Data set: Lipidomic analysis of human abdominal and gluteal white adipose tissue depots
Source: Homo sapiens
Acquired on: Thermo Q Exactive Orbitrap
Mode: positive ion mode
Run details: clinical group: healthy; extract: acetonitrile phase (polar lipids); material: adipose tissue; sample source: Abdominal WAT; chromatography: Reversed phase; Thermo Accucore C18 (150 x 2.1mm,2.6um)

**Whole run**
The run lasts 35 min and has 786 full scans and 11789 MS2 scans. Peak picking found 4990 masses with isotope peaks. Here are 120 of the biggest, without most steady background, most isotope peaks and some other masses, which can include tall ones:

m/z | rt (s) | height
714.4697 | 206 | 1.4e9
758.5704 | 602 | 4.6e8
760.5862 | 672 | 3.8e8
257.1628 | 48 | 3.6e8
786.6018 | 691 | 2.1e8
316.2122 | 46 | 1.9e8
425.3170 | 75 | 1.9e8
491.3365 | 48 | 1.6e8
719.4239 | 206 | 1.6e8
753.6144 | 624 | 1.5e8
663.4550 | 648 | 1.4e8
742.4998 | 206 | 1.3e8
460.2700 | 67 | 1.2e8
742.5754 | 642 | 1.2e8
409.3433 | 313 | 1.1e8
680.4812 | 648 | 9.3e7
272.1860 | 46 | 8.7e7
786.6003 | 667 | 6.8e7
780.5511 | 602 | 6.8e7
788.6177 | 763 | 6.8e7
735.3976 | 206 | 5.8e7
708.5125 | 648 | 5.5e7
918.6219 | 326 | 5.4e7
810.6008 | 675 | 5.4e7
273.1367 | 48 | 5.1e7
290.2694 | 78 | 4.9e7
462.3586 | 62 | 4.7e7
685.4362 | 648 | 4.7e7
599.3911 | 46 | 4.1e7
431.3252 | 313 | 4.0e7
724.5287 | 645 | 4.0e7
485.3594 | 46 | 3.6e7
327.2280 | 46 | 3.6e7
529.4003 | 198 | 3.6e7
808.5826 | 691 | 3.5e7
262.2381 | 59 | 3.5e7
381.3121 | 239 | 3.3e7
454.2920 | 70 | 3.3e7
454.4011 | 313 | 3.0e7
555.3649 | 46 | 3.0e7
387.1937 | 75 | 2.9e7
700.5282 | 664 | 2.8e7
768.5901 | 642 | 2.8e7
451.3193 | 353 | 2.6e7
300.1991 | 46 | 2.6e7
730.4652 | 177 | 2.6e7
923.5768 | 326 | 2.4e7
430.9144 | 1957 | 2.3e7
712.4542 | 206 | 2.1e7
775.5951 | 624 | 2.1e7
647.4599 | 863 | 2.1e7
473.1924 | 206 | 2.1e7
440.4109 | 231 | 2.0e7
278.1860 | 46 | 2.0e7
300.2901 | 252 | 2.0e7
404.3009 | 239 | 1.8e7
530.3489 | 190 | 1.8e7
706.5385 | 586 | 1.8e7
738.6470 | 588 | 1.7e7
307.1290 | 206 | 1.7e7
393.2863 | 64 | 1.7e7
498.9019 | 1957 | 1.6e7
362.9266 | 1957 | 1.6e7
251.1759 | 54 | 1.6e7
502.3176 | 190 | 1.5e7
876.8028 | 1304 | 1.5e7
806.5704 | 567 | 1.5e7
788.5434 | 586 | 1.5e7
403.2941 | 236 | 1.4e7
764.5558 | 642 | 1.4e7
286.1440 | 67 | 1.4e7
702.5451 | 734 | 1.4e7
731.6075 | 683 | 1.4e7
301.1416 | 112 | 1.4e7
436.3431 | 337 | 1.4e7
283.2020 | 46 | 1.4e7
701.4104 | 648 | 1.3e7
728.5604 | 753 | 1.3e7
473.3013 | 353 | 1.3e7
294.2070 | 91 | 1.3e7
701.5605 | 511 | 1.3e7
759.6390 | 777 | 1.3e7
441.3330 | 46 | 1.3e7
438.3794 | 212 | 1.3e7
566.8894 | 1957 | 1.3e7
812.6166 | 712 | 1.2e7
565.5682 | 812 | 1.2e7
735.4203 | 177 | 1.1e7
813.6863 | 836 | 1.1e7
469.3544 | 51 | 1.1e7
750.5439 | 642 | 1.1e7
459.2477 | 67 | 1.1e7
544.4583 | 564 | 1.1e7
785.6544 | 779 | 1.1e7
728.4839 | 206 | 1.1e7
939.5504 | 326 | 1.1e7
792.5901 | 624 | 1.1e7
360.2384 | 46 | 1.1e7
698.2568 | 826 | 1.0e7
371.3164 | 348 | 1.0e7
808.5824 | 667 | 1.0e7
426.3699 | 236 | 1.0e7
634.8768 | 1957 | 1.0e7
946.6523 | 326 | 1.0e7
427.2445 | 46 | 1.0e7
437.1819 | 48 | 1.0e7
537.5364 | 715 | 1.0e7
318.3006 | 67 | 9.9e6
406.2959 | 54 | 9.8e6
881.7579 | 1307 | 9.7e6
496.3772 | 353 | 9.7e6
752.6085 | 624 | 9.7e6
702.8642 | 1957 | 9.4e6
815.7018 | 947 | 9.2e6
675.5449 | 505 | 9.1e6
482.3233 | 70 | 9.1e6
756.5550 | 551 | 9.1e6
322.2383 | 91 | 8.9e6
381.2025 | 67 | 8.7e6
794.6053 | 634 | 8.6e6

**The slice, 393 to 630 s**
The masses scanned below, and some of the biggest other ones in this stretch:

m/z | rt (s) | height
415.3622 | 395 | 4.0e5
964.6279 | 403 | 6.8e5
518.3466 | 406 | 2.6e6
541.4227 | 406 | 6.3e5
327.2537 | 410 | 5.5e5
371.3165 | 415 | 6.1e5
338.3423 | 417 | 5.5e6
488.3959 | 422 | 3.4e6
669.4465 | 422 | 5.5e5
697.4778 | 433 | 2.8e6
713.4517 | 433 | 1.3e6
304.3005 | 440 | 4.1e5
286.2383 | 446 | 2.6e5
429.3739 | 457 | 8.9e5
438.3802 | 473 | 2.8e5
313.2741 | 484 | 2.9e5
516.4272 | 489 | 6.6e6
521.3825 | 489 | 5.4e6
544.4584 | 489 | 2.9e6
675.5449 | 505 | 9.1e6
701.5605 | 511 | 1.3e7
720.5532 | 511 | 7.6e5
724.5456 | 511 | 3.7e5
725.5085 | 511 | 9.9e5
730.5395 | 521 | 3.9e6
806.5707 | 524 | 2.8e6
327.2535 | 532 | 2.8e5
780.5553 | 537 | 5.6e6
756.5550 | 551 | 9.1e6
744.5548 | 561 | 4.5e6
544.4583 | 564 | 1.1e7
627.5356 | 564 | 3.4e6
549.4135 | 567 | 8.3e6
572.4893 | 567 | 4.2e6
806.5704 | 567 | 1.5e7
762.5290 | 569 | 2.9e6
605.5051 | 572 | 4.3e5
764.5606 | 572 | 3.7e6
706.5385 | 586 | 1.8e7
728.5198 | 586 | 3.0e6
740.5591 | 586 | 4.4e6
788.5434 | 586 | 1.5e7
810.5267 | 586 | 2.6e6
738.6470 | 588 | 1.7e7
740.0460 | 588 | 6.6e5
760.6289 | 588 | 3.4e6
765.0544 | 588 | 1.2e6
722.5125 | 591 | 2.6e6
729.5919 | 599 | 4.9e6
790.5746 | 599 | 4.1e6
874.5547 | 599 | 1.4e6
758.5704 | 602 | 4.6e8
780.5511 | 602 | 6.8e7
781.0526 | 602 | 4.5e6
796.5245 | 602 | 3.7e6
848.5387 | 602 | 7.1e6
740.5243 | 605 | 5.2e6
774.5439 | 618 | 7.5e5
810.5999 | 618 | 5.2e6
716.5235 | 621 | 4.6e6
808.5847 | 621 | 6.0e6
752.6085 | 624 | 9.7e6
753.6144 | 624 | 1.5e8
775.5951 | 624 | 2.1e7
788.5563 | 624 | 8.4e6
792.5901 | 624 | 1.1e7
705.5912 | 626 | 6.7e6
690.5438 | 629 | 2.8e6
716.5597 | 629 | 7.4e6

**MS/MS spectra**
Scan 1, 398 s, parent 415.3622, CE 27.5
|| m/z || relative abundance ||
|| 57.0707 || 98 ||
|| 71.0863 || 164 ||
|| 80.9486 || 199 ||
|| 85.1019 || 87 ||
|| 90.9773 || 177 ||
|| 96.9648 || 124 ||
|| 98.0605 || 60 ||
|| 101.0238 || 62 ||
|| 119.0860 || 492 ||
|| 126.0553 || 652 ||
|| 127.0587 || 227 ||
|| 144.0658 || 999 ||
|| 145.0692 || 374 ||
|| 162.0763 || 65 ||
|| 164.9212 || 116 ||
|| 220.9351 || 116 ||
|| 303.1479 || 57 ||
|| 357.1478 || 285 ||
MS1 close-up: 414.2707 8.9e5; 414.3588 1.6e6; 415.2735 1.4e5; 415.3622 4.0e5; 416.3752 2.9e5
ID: The ion is C24H48NO4+. The selected precursor is its M+1 isotope peak.

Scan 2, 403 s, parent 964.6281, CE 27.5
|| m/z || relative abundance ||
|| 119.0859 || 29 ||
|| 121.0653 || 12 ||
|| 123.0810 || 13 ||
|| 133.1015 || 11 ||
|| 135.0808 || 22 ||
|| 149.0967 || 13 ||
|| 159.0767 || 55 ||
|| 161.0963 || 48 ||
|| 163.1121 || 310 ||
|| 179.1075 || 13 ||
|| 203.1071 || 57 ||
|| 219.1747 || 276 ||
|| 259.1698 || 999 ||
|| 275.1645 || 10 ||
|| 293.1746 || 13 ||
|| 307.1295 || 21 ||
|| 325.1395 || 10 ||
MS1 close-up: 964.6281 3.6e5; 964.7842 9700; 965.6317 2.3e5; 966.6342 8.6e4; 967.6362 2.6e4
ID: Low-mass fragments fit 163.1121 C11H15O+, 159.0767 C6H11N2O3+. Formula: undetermined. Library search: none.

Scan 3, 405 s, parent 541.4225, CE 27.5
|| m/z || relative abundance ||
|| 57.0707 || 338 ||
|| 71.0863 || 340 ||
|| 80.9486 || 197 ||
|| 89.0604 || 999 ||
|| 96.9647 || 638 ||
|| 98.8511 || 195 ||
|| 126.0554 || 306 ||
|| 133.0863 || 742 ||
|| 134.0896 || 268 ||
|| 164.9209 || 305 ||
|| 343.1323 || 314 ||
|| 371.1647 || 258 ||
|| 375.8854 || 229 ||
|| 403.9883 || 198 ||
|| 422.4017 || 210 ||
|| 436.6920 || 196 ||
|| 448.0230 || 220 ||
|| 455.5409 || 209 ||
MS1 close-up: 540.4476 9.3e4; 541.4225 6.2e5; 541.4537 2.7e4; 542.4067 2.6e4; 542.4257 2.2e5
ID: Low-mass fragments fit 133.0863 C6H13O3+, 126.0554 C6H8NO2+, 89.0604 C4H9O2+, 71.0863 C5H11+, 57.0707 C4H9+. Often a marker: 133.0863 (polyethylene glycol unit), 89.0604 (polyethylene glycol unit); isomers are possible. Formula: undetermined. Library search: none.

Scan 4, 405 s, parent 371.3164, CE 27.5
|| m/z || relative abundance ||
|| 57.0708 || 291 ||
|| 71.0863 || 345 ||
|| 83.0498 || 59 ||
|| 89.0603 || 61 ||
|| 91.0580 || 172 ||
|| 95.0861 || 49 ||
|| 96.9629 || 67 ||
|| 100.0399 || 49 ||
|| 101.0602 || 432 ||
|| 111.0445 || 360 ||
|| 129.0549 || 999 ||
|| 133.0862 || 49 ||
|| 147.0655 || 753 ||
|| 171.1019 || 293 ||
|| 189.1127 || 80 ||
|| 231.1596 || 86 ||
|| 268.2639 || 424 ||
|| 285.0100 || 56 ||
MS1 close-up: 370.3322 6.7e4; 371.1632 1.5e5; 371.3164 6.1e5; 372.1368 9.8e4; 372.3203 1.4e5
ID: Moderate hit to Di(2-ethylhexyl) adipate, CCCCC(CC)COC(=O)CCCCC(=O)OCC(CC)CCCC; C22H42O4 as [M+H]+. The formula is firmer than the structure. Compound class: Fatty Acyls.
Peaks: 57.0708 = C4H9+; 71.0863 = C5H11+; 101.0602 = C5H9O2+; 111.0445 = C6H7O2+; 129.0549 = C6H9O3+; 147.0655 = C6H11O4+

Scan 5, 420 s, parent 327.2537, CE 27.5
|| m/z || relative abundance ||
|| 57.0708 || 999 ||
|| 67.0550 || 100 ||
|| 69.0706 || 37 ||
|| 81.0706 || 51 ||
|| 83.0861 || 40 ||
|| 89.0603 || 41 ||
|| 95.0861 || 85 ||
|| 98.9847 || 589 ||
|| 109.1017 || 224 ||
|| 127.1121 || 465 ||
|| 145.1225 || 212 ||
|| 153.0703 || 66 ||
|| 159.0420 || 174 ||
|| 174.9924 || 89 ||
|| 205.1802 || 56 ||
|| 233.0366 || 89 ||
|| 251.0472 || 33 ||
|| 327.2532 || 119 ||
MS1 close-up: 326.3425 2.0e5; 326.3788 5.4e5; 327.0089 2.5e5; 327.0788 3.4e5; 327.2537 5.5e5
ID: The ion is C19H35O4+. Possibly formed in the source.
Peaks: 57.0708 = C4H9+; 67.0550 = C5H7+; 81.0706 = C6H9+; 95.0861 = C7H11+; 109.1017 = C8H13+; 127.1121 = C8H15O+; 145.1225 = C8H17O2+; 205.1802 = C11H25O3+; 327.2532 = precursor

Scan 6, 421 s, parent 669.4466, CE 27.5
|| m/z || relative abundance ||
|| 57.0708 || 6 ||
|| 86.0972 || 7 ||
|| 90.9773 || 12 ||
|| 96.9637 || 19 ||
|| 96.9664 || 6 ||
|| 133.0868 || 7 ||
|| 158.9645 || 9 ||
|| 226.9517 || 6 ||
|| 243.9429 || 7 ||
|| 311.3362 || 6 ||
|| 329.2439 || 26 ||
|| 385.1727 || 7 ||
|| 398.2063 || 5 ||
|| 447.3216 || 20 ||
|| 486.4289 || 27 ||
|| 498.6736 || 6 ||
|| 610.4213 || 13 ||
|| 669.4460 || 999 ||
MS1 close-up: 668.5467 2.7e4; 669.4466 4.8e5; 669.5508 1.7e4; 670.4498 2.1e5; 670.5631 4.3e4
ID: Low-mass fragments fit 133.0868 C6H13O3+, 86.0972 C5H12N+. Often a marker: 133.0868 (polyethylene glycol unit), 86.0972 (leucine or isoleucine immonium); isomers are possible. Formula: undetermined. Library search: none.

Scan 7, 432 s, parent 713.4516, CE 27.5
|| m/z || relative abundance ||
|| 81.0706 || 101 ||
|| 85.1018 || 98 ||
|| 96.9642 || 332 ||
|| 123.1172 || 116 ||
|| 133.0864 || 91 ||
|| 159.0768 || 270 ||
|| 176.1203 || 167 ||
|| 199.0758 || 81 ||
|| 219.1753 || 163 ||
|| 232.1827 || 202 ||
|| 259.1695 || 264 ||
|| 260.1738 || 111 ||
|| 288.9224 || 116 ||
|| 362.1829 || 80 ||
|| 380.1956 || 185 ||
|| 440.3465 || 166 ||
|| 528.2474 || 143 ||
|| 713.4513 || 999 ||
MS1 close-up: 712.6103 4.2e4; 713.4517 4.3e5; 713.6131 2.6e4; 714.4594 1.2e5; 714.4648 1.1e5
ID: Low-mass fragments fit 159.0768 C6H11N2O3+, 133.0864 C6H13O3+, 123.1172 C9H15+, 85.1018 C6H13+, 81.0706 C6H9+. Often a marker: 133.0864 (polyethylene glycol unit); isomers are possible. Formula: undetermined. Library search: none.

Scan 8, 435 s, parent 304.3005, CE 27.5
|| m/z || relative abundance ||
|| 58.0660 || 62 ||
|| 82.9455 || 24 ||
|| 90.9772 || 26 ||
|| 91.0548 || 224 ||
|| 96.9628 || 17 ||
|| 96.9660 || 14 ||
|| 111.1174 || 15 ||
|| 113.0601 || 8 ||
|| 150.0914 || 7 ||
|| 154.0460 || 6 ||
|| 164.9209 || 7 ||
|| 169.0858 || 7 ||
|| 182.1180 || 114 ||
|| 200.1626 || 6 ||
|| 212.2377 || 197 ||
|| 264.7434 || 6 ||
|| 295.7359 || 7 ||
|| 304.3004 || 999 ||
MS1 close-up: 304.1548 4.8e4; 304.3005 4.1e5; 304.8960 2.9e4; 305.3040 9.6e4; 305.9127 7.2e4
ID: [M]+ of C21H38N; a weak lead is Benzododecinium, CCCCCCCCCCCC[N+](C)(C)Cc1ccccc1 or something close to it. This spectrum alone may not be enough to confirm it.
Peaks: 58.0660 = C3H8N+; 91.0548 = C7H7+; 111.1174 = C8H15+; 212.2377 = C14H30N+; 304.3004 = precursor

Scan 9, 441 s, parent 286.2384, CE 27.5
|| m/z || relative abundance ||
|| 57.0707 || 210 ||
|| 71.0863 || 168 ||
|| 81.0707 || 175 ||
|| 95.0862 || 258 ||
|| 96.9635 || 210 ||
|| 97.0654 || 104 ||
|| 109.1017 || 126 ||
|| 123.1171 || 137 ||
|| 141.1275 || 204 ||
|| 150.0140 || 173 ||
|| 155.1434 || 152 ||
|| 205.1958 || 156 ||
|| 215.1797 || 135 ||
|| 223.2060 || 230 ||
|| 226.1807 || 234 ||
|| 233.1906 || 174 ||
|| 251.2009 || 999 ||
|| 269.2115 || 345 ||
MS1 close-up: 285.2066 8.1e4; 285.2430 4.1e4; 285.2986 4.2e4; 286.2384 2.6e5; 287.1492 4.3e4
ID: The ion is C16H32NO3+.
Peaks: 57.0707 = C4H9+; 71.0863 = C5H11+; 81.0707 = C6H9+; 95.0862 = C7H11+; 97.0654 = C6H9O+; 109.1017 = C8H13+; 123.1171 = C9H15+; 141.1275 = C9H17O+; 155.1434 = C10H19O+; 205.1958 = C15H25+; 215.1797 = C16H23+; 223.2060 = C15H27O+; 226.1807 = C13H24NO2+; 233.1906 = C16H25O+; 251.2009 = C16H27O2+; 269.2115 = C16H29O3+

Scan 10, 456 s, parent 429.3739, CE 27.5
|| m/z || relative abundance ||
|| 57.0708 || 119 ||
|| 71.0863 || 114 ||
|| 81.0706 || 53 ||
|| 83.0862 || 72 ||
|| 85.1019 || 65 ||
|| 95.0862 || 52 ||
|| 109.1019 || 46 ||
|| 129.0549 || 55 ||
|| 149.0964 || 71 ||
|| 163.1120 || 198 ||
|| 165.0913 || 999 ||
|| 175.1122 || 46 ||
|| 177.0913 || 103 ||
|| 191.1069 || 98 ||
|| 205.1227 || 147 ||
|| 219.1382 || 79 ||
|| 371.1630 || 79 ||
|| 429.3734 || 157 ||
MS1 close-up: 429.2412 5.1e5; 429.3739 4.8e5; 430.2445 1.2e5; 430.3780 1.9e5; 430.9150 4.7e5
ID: The ion is C29H49O2+. Class: Prenol lipids.
Peaks: 57.0708 = C4H9+; 71.0863 = C5H11+; 81.0706 = C6H9+; 83.0862 = C6H11+; 85.1019 = C6H13+; 95.0862 = C7H11+; 109.1019 = C8H13+; 149.0964 = C10H13O+; 163.1120 = C11H15O+; 165.0913 = C10H13O2+; 175.1122 = C12H15O+; 177.0913 = C11H13O2+; 191.1069 = C12H15O2+; 205.1227 = C13H17O2+; 219.1382 = C14H19O2+; 429.3734 = precursor
Candidates, with the chance of each: 12% Cc1c(C)c2c(c(C)c1O)C=CC(C)(CCCC(C)CCCC(C)CCCC(C)C)O2 as [M+H]+; 9% Tocopherylquinone, CC1=C(C)C(=O)C(CCC(C)(O)CCCC(C)CCCC(C)CCCC(C)C)=C(C)C1=O as [M+H-H2O]+; 4% Cc1c(C)c2c(c(C)c1O)CCC(C)(CCCC(C)CCCC(C)CCCC(C)(C)O)O2 as [M+H-H2O]+; 3% 13-hydroxy-alpha-tocopherol, Cc1c(C)c2c(c(C)c1O)CCC(C)(CCCC(C)CCCC(C)CCCC(C)CO)O2 as [M+H-H2O]+; 72% not listed

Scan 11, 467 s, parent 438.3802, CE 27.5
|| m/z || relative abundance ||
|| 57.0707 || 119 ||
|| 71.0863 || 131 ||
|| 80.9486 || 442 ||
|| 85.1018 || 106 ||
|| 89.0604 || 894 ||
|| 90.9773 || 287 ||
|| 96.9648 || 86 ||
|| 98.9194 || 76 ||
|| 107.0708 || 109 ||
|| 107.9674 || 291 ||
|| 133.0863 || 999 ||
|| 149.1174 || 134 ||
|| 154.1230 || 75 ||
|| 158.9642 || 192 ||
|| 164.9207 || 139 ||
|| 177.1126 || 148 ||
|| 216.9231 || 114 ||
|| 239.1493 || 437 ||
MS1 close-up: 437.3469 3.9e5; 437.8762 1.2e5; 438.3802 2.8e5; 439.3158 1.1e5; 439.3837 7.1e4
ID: C23H52NO6+; most likely C23H48O6 as [M+NH4]+. No structure assigned. Class: Organooxygen compounds.
Peaks: 57.0707 = C4H9+; 71.0863 = C5H11+; 85.1018 = C6H13+; 107.0708 = C4H11O3+; 149.1174 = C7H17O3+; 154.1230 = C9H16NO+; 239.1493 = C10H23O6+

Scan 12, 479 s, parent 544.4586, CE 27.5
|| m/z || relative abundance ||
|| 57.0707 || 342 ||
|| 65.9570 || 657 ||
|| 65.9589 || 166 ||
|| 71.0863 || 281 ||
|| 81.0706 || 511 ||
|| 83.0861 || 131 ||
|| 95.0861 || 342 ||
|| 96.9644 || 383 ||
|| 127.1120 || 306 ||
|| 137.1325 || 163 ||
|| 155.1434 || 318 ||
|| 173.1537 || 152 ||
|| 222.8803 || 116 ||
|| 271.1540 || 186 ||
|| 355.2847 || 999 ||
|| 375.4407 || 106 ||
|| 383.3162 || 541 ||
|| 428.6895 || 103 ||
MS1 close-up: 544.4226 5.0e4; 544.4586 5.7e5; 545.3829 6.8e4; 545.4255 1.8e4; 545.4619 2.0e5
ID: C31H62NO6+; most likely C31H58O6 as [M+NH4]+. No structure assigned. Class: Glycerolipids.
Peaks: 57.0707 = C4H9+; 71.0863 = C5H11+; 81.0706 = C6H9+; 83.0861 = C6H11+; 95.0861 = C7H11+; 127.1120 = C8H15O+; 137.1325 = C10H17+; 155.1434 = C10H19O+; 173.1537 = C10H21O2+; 355.2847 = C21H39O4+; 383.3162 = C23H43O4+

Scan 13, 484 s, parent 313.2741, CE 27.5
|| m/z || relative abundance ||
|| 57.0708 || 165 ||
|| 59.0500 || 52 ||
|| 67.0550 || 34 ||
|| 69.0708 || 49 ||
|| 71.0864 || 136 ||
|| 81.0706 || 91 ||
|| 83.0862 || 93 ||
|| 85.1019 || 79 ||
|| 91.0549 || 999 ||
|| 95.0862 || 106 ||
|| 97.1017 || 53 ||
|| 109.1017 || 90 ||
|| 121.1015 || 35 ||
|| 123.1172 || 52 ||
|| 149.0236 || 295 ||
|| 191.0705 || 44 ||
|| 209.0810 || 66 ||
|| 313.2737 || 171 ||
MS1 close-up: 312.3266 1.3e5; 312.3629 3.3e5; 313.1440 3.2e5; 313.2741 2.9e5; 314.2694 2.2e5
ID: Tentatively the lipid MG 16:0 (C19H38O4, [M+H-H2O]+). The spectrum may be mixed.
Peaks: 57.0708 = C4H9+; 59.0500 = C3H7O+; 69.0708 = C5H9+; 71.0864 = C5H11+; 81.0706 = C6H9+; 83.0862 = C6H11+; 85.1019 = C6H13+; 91.0549 = C7H7+; 95.0862 = C7H11+; 97.1017 = C7H13+; 109.1017 = C8H13+; 123.1172 = C9H15+; 313.2737 = precursor

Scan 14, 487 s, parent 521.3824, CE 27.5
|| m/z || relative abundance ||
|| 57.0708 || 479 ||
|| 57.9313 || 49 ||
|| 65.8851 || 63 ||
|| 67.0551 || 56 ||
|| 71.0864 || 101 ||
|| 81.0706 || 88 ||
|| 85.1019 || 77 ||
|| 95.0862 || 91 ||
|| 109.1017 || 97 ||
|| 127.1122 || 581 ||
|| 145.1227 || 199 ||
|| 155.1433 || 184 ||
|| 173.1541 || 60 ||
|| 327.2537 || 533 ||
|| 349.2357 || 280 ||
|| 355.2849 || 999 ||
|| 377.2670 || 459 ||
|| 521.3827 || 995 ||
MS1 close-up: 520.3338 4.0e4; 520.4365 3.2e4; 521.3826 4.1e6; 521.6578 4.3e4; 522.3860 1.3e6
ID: C29H54NaO6+; most likely C29H54O6 as [M+Na]+. No structure assigned. Class: Glycerolipids.
Peaks: 57.0708 = C4H9+; 67.0551 = C5H7+; 71.0864 = C5H11+; 81.0706 = C6H9+; 85.1019 = C6H13+; 95.0862 = C7H11+; 109.1017 = C8H13+; 127.1122 = C8H15O+; 145.1227 = C8H17O2+; 155.1433 = C10H19O+; 173.1541 = C10H21O2+; 327.2537 = C19H35O4+; 349.2357 = C19H34NaO4+; 355.2849 = C21H39O4+; 377.2670 = C21H38NaO4+; 521.3827 = precursor

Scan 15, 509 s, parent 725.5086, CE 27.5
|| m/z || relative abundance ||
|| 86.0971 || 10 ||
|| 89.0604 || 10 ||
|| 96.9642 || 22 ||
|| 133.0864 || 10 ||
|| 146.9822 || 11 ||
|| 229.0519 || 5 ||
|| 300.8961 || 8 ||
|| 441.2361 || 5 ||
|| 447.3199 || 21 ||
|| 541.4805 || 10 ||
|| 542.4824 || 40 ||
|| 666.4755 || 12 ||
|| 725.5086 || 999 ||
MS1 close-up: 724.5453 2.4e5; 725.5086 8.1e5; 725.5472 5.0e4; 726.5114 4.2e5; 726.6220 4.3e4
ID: Low-mass fragments fit 133.0864 C6H13O3+, 89.0604 C4H9O2+, 86.0971 C5H12N+. Often a marker: 133.0864 (polyethylene glycol unit), 89.0604 (polyethylene glycol unit), 86.0971 (leucine or isoleucine immonium); isomers are possible. Formula: undetermined. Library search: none.

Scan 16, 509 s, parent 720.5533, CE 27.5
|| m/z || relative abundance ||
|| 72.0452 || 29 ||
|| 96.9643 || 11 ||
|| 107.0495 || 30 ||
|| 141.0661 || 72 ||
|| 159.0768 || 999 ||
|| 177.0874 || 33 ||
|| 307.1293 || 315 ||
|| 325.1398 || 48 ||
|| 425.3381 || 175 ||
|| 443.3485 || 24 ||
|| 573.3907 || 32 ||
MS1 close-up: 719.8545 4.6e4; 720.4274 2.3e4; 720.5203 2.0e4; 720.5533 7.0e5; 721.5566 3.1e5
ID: Low-mass fragments fit 159.0768 C6H11N2O3+, 141.0661 C6H9N2O2+. Candidate ion formulas, none certain: C41H74N3O7+, score 0.24. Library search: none.

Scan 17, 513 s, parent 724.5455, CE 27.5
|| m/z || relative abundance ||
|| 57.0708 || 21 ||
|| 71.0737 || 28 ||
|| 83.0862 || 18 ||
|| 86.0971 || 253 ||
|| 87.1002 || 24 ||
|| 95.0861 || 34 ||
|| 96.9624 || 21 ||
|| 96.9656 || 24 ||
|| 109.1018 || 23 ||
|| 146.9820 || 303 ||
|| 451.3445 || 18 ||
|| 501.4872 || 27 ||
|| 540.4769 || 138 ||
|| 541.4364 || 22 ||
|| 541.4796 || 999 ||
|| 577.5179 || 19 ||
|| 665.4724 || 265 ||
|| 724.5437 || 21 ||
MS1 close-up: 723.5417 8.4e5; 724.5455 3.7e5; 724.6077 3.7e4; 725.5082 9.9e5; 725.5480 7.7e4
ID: [M+Na]+ of SM 34:2;O2, C39H77N2O6P. The selected precursor is its M+1 isotope peak.

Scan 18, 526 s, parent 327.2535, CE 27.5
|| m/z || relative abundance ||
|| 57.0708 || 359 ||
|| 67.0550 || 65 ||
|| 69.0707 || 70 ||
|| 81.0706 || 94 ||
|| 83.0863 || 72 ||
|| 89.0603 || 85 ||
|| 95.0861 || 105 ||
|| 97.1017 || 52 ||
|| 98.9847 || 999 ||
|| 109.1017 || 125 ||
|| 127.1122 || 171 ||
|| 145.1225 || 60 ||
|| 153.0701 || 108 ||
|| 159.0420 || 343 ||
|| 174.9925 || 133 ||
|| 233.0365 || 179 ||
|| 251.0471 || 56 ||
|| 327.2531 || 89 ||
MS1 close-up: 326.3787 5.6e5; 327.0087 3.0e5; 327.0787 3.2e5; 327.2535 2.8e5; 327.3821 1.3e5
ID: Tentative composition C19H35O4+. Possibly formed in the source. The spectrum may be mixed.

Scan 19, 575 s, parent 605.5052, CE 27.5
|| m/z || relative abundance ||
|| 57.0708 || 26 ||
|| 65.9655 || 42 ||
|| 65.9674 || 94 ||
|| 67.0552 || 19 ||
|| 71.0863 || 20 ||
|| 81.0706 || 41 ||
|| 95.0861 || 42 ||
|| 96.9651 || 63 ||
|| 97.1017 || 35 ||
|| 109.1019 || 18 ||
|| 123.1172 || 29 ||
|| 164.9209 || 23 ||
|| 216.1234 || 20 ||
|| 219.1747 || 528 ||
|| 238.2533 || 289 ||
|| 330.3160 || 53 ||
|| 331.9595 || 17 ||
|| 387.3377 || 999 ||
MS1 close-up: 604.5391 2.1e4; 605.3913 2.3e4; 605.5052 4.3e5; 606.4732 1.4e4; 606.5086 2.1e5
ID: Candidate ion formulas, none certain: C40H65N2O2+, score 0.80. The first would be C40H64N2O2 as [M+H]+. If C40H65N2O2+: assigned ions: 387.3377 C25H43N2O+, 330.3160 C23H40N+, 238.2533 C16H32N+, 219.1747 C15H23O+, 95.0861 C7H11+, 81.0706 C6H9+. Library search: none.

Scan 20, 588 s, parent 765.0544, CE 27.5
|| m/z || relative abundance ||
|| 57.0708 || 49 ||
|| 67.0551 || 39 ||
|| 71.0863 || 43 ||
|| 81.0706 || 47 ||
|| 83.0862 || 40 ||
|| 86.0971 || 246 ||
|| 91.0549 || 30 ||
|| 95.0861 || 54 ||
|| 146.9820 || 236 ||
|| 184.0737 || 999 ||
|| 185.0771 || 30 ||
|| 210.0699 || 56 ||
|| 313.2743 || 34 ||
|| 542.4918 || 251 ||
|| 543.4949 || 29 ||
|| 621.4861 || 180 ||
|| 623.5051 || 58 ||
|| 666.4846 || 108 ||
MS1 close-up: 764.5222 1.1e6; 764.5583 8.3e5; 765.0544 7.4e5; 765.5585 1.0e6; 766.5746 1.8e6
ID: Low-mass fragments fit 95.0861 C7H11+, 86.0971 C5H12N+. Formula: undetermined. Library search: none. The spectrum may be mixed.

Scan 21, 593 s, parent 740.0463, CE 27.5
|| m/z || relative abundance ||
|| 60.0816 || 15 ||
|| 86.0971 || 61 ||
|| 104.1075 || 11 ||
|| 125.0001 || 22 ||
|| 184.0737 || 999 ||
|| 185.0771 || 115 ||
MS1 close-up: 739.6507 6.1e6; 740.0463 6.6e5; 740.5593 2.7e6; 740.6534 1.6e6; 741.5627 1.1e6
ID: Low-mass fragments fit 86.0971 C5H12N+. Candidate ion formulas, none certain: C23H23N3O23P+, score 0.09. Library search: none. The spectrum may be mixed.

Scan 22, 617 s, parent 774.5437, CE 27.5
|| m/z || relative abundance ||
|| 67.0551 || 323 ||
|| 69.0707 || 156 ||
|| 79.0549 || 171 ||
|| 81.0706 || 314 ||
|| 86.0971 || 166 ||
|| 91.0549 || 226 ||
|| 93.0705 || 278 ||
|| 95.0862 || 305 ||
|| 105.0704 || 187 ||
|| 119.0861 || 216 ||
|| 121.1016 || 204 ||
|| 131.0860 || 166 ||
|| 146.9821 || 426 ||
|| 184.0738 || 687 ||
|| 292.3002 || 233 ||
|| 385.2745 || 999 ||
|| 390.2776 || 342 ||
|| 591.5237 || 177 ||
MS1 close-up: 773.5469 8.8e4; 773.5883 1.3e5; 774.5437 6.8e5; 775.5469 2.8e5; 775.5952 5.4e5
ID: Tentative composition C45H77NO7P+. Class: Glycerophospholipids.
Peaks: 67.0551 = C5H7+; 69.0707 = C5H9+; 79.0549 = C6H7+; 81.0706 = C6H9+; 86.0971 = C5H12N+; 91.0549 = C7H7+; 93.0705 = C7H9+; 95.0862 = C7H11+; 105.0704 = C8H9+; 119.0861 = C9H11+; 121.1016 = C9H13+; 131.0860 = C10H11+; 184.0738 = C5H15NO4P+; 292.3002 = C20H38N+; 385.2745 = C25H37O3+; 390.2776 = C20H41NO4P+

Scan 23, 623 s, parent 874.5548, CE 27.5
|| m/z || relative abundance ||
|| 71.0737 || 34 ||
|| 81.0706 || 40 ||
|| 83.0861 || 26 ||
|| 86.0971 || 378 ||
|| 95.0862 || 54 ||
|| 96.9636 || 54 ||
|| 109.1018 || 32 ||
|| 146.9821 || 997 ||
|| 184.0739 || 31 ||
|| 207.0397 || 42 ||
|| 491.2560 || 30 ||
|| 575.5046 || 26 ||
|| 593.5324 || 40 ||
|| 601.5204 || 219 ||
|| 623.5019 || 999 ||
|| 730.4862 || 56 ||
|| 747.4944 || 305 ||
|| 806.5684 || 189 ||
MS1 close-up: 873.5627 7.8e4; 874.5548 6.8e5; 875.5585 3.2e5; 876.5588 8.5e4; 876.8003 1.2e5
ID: Low-mass fragments fit 95.0862 C7H11+, 86.0971 C5H12N+. Formula: undetermined. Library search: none.

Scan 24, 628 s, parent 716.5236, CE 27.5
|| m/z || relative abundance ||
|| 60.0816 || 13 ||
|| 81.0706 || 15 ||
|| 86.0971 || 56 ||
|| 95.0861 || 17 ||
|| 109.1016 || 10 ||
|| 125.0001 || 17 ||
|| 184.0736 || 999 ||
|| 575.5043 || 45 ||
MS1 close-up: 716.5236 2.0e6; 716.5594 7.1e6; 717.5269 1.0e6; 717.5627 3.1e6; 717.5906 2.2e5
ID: C39H75NO8P+; most likely C39H74NO8P as [M+H]+. No structure assigned. Class: Glycerophospholipids. The spectrum may be mixed.
Peaks: 86.0971 = C5H12N+; 184.0736 = C5H15NO4P+; 575.5043 = C37H67O4+
Candidates for C39H74NO8P [M+H]+, with the chance of each: 7% CCCCCCC=CCCCCCCCC(=O)OCC(COP(=O)(O)OCCNC)OC(=O)CCCCCCCC=CCCCCCCC (in silico); 4% CCCCCCC=CCCCCCCCC(=O)OC(COC(=O)CCCCCCCC=CCCCCCCC)COP(=O)(O)OCCNC (in silico); 89% not listed

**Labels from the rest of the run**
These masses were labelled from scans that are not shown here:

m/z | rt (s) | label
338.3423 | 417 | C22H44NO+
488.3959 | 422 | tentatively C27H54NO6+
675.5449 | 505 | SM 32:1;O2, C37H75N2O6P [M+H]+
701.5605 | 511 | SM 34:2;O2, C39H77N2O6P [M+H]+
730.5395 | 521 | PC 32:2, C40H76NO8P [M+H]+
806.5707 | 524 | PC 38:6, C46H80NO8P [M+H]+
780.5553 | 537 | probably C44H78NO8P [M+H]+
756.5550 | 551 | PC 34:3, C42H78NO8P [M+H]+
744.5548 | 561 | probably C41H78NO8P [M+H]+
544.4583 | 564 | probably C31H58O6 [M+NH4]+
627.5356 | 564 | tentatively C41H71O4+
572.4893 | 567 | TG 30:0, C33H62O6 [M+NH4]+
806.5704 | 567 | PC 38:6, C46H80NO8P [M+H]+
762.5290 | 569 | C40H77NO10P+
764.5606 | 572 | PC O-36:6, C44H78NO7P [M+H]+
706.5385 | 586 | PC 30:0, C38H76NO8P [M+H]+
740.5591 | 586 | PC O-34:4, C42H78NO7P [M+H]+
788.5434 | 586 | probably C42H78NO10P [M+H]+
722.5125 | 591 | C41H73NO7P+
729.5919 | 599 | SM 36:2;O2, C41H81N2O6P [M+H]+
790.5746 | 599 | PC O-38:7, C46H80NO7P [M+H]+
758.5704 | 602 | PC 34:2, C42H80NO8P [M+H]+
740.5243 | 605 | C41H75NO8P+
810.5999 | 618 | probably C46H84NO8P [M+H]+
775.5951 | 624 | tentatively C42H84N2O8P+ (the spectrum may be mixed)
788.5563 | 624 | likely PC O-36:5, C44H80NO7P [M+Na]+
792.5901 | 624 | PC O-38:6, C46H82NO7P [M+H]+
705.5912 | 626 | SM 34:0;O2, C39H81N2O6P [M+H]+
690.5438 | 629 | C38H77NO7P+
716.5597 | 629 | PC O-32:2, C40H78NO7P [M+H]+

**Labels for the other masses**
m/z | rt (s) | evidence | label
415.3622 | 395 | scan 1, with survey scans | probably an isotope peak of 414.3587
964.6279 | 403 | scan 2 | unassigned
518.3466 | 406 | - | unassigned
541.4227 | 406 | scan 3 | unassigned
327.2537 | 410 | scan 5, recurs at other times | probably C19H35O4+ (perhaps background, or a peak's tail)
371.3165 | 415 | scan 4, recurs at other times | tentatively Di(2-ethylhexyl) adipate or an isomer, C22H42O4 [M+H]+, usually a lab contaminant (perhaps background, or a peak's tail)
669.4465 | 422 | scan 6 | unassigned
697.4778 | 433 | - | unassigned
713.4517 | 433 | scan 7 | unassigned
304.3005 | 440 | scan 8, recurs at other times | tentatively Benzododecinium or an isomer, C21H38N [M]+, usually a lab contaminant (perhaps background, or a peak's tail)
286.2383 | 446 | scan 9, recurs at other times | C16H32NO3+ (perhaps background, or a peak's tail)
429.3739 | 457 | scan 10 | C29H49O2+
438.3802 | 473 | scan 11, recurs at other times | probably C23H48O6 [M+NH4]+ (perhaps background, or a peak's tail)
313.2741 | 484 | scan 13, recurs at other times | tentatively MG 16:0, C19H38O4 [M+H-H2O]+ (the spectrum may be mixed) (perhaps background, or a peak's tail)
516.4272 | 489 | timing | probably [M+NH4]+ of the molecule that gives 521.3825 (C29H54O6)
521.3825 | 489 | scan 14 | probably C29H54O6 [M+Na]+
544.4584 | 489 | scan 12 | probably C31H58O6 [M+NH4]+
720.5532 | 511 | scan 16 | unassigned
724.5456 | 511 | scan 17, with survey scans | probably an isotope peak of 723.5421
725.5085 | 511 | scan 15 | unassigned
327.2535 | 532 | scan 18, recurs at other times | tentatively C19H35O4+ (the spectrum may be mixed) (perhaps background, or a peak's tail)
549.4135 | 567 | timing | probably [M+Na]+ of the molecule that gives 544.4583 (C31H58O6)
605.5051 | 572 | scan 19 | unassigned
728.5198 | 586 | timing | probably [M+Na]+ of the molecule that gives 706.5385 (PC 30:0)
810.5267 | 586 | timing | probably [M+Na]+ of the molecule that gives 788.5434 (C42H78NO10P)
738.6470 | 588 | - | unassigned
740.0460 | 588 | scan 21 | unassigned
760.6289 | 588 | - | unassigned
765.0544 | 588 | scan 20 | unassigned
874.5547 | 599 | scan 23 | unassigned
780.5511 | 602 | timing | probably [M+Na]+ of the molecule that gives 758.5704 (PC 34:2)
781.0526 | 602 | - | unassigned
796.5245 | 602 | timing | probably [M+K]+ of the molecule that gives 758.5704 (PC 34:2)
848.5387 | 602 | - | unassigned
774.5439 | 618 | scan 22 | tentatively C45H77NO7P+
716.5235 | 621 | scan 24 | probably C39H74NO8P [M+H]+ (the spectrum may be mixed)
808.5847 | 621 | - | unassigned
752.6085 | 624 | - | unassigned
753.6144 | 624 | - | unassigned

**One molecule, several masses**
- At 489 s, 2 masses probably come from one molecule, C29H54O6: 521.3825 [M+Na]+ and 516.4272 [M+NH4]+.
- At 564 s, 2 masses probably come from one molecule, C31H58O6: 544.4583 [M+NH4]+ and 549.4135 [M+Na]+.
- At 586 s, 2 masses probably come from one molecule, PC 30:0 (C38H76NO8P): 706.5385 [M+H]+ and 728.5198 [M+Na]+.
- At 586 s, 2 masses probably come from one molecule, C42H78NO10P: 788.5434 [M+H]+ and 810.5267 [M+Na]+.
- At 602 s, 3 masses probably come from one molecule, PC 34:2 (C42H80NO8P): 758.5704 [M+H]+, 780.5511 [M+Na]+ and 796.5245 [M+K]+.